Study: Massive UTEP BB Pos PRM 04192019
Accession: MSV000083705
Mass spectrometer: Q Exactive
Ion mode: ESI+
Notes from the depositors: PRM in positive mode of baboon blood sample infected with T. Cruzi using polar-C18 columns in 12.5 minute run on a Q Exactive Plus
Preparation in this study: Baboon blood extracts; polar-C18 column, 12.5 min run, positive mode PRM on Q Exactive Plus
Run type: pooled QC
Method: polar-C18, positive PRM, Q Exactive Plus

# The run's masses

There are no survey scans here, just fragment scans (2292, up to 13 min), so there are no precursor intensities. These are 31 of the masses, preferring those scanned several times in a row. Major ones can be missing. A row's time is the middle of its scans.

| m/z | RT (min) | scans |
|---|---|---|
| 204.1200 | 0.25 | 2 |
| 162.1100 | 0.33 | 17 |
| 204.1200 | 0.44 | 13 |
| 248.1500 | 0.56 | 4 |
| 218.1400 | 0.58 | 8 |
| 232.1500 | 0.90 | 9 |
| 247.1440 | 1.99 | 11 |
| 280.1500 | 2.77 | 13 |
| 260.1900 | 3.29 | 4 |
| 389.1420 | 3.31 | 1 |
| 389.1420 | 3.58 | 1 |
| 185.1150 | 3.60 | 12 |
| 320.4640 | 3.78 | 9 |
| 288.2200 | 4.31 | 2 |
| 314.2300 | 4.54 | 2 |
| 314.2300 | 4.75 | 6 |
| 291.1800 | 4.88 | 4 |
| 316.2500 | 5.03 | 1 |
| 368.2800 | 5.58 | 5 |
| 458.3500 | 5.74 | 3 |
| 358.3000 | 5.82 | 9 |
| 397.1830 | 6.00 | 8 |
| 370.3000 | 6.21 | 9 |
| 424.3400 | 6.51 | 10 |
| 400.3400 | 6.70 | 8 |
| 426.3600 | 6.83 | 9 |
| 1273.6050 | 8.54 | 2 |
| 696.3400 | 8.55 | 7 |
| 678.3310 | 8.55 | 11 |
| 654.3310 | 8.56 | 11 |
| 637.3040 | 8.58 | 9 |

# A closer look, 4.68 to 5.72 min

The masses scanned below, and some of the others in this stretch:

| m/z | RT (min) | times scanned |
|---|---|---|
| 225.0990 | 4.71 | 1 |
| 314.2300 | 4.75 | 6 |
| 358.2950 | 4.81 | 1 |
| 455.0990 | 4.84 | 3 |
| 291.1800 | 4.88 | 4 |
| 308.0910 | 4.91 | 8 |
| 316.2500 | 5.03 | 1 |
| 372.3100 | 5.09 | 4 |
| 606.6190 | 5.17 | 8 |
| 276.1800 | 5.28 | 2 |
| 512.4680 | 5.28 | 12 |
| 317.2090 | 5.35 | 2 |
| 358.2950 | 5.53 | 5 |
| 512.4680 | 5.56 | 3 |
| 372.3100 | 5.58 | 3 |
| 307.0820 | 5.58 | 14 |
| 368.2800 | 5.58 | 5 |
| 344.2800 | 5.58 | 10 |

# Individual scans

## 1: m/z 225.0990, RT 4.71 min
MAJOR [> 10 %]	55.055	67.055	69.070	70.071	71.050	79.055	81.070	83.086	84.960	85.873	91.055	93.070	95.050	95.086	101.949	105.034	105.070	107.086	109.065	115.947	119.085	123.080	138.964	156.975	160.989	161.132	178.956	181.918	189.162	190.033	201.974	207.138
Low-mass fragments fit 107.086 C8H11+, 105.070 C8H9+, 95.086 C7H11+, 93.070 C7H9+, 91.055 C7H7+, 83.086 C6H11+, 81.070 C6H9+, 79.055 C6H7+, 69.070 C5H9+, 67.055 C5H7+, 55.055 C4H7+. Often a marker: 91.055 (benzyl or tropylium); isomers are possible.

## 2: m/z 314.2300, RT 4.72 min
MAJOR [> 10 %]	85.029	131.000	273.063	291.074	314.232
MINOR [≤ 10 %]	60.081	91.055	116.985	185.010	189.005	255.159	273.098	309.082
Ion formula probably C17H32NO4+. A better scan would help confirm this.
Assigned peaks:
  60.081 = C3H10N+
  85.029 = C4H5O2+
  91.055 = C7H7+
  314.232 = C17H32NO4+ precursor

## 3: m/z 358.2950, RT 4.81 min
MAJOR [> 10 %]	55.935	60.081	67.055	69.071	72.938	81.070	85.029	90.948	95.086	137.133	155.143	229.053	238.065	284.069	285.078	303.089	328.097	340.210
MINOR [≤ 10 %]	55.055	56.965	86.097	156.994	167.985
Ion formula probably C20H40NO4+.
Assigned peaks:
  55.055 = C4H7+
  60.081 = C3H10N+
  67.055 = C5H7+
  69.071 = C5H9+
  81.070 = C6H9+
  85.029 = C4H5O2+
  86.097 = C5H12N+
  95.086 = C7H11+
  137.133 = C10H17+
  155.143 = C10H19O+

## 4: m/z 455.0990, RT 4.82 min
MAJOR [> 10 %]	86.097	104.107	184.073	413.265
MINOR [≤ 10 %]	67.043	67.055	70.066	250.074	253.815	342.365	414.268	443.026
Low-mass fragments fit 104.107 C5H14NO+, 86.097 C5H12N+, 70.066 C4H8N+, 67.055 C5H7+. Often a marker: 104.107 (choline); isomers are possible.

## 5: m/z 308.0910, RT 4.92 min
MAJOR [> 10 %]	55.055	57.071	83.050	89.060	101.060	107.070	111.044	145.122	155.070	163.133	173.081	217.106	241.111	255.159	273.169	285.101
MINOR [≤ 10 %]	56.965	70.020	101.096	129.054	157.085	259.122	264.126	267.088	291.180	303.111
Low-mass fragments fit 107.070 C4H11O3+, 89.060 C4H9O2+, 57.071 C4H9+, 55.055 C4H7+. Often a marker: 89.060 (polyethylene glycol unit); isomers are possible. Ranked ion formulas (unconfirmed): C10H18N3O6S+ 0.14.

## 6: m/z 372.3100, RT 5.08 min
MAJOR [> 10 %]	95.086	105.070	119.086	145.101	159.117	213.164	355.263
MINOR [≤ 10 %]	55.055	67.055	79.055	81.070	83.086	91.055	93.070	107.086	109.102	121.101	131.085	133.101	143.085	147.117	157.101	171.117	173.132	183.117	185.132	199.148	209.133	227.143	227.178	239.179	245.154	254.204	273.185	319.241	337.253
Ion formula C21H42NO4+; adduct and structure open. A better scan would help confirm this. Much of the strong signal is not assigned to this ion.

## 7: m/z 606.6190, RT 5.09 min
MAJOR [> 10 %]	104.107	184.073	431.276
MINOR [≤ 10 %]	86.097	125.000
Low-mass fragments fit 104.107 C5H14NO+, 86.097 C5H12N+.

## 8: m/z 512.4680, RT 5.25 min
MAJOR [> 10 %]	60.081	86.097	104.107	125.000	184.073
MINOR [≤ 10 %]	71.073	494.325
Low-mass fragments fit 104.107 C5H14NO+, 86.097 C5H12N+, 60.081 C3H10N+. Often a marker: 104.107 (choline); isomers are possible.

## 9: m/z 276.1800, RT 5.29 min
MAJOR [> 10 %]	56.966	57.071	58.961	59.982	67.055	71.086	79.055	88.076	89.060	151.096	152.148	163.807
Ion formula probably C13H26NO5+. A better scan would help confirm this.
Assigned peaks:
  57.071 = C4H9+
  67.055 = C5H7+
  71.086 = C5H11+
  79.055 = C6H7+
  89.060 = C4H9O2+
  151.096 = C6H15O4+

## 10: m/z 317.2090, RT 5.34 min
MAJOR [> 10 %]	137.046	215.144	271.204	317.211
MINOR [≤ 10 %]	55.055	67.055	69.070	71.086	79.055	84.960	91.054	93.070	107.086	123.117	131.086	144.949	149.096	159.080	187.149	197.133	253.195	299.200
C20H29O3+; most likely C20H28O3 as [M+H]+. No structure assigned. A better scan would help confirm this.
Assigned peaks:
  55.055 = C4H7+
  67.055 = C5H7+
  69.070 = C5H9+
  71.086 = C5H11+
  79.055 = C6H7+
  91.054 = C7H7+
  93.070 = C7H9+
  107.086 = C8H11+
  123.117 = C9H15+
  131.086 = C10H11+
  149.096 = C10H13O+
  159.080 = C11H11O+
  187.149 = C14H19+
  197.133 = C15H17+
  215.144 = C15H19O+
  253.195 = C19H25+
  271.204 = C19H27O+
  299.200 = C20H27O2+
  317.211 = C20H29O3+ precursor

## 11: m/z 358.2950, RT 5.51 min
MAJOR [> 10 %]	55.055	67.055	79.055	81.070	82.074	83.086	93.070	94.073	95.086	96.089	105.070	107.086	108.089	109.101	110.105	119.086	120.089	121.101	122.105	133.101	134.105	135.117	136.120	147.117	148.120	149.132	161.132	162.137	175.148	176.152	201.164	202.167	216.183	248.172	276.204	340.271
Ion formula probably C20H40NO4+. A better scan would help confirm this.
Assigned peaks:
  55.055 = C4H7+
  67.055 = C5H7+
  79.055 = C6H7+
  81.070 = C6H9+
  83.086 = C6H11+
  93.070 = C7H9+
  95.086 = C7H11+
  105.070 = C8H9+
  107.086 = C8H11+
  109.101 = C8H13+
  119.086 = C9H11+
  121.101 = C9H13+
  133.101 = C10H13+
  135.117 = C10H15+
  147.117 = C11H15+
  149.132 = C11H17+
  161.132 = C12H17+
  175.148 = C13H19+

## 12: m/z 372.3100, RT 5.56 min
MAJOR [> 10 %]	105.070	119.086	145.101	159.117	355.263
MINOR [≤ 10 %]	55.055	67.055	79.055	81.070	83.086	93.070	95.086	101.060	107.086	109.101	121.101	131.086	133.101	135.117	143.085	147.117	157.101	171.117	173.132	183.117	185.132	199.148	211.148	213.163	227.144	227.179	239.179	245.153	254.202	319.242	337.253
Ion formula probably C21H42NO4+. A better scan would help confirm this. Much of the strong signal is not assigned to this ion.

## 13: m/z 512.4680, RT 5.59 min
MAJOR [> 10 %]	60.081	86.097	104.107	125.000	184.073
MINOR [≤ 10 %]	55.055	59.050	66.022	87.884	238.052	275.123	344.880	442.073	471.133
Low-mass fragments fit 104.107 C5H14NO+, 86.097 C5H12N+, 60.081 C3H10N+, 59.050 C3H7O+, 55.055 C4H7+. Often a marker: 104.107 (choline); isomers are possible.

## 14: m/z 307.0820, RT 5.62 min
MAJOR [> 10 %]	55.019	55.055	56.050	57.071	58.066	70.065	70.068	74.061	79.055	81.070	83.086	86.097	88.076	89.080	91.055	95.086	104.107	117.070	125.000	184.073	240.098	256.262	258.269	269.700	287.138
Low-mass fragments fit 117.070 C9H9+, 104.107 C5H14NO+, 95.086 C7H11+, 91.055 C7H7+, 88.076 C4H10NO+, 86.097 C5H12N+, 83.086 C6H11+, 81.070 C6H9+, 79.055 C6H7+, 74.061 C3H8NO+, 70.065 C4H8N+, 58.066 C3H8N+, 57.071 C4H9+, 56.050 C3H6N+, 55.055 C4H7+, 55.019 C3H3O+. Often a marker: 104.107 (choline), 91.055 (benzyl or tropylium), 70.065 (proline immonium); isomers are possible.

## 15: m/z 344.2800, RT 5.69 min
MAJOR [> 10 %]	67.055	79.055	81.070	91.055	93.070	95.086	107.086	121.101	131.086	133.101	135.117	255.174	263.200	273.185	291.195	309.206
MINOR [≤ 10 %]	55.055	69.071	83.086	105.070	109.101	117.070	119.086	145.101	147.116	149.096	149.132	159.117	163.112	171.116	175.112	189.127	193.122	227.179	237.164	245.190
Ion formula C19H38NO4+; adduct and structure open. A better scan would help confirm this.
Assigned peaks:
  55.055 = C4H7+
  67.055 = C5H7+
  69.071 = C5H9+
  79.055 = C6H7+
  81.070 = C6H9+
  83.086 = C6H11+
  91.055 = C7H7+
  93.070 = C7H9+
  95.086 = C7H11+
  105.070 = C8H9+
  107.086 = C8H11+
  109.101 = C8H13+
  117.070 = C9H9+
  119.086 = C9H11+
  121.101 = C9H13+
  131.086 = C10H11+
  133.101 = C10H13+
  135.117 = C10H15+
  145.101 = C11H13+
  147.116 = C11H15+
  149.096 = C10H13O+
  149.132 = C11H17+
  159.117 = C12H15+
  163.112 = C11H15O+
  171.116 = C13H15+
  175.112 = C12H15O+
  189.127 = C13H17O+
  227.179 = C17H23+
  245.190 = C17H25O+
  263.200 = C17H27O2+

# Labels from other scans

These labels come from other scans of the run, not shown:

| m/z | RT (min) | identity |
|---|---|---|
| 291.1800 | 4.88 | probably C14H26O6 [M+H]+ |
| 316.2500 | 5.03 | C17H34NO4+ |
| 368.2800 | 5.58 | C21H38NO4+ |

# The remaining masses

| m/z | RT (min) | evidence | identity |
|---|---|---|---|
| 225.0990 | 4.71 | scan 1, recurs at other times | no label (perhaps background, or a peak's tail) |
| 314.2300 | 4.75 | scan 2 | tentatively C17H32NO4+ |
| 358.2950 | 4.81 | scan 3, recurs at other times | tentatively C20H40NO4+ (perhaps background, or a peak's tail) |
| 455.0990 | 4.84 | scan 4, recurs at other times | no label (perhaps background, or a peak's tail) |
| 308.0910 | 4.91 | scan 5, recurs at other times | no label (perhaps background, or a peak's tail) |
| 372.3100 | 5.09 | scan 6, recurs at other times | probably C21H42NO4+ (the spectrum may be mixed) (perhaps background, or a peak's tail) |
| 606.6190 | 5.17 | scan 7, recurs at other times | no label (perhaps background, or a peak's tail) |
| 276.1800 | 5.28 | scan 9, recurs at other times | tentatively C13H26NO5+ (perhaps background, or a peak's tail) |
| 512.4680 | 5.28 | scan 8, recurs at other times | no label (perhaps background, or a peak's tail) |
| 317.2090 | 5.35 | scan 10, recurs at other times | probably C20H28O3 [M+H]+ (perhaps background, or a peak's tail) |
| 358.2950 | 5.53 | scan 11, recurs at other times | tentatively C20H40NO4+ (perhaps background, or a peak's tail) |
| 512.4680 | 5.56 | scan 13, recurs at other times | no label (perhaps background, or a peak's tail) |
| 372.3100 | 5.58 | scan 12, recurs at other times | tentatively C21H42NO4+ (the spectrum may be mixed) (perhaps background, or a peak's tail) |
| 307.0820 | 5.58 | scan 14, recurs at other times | no label (perhaps background, or a peak's tail) |
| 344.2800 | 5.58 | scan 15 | probably C19H38NO4+ |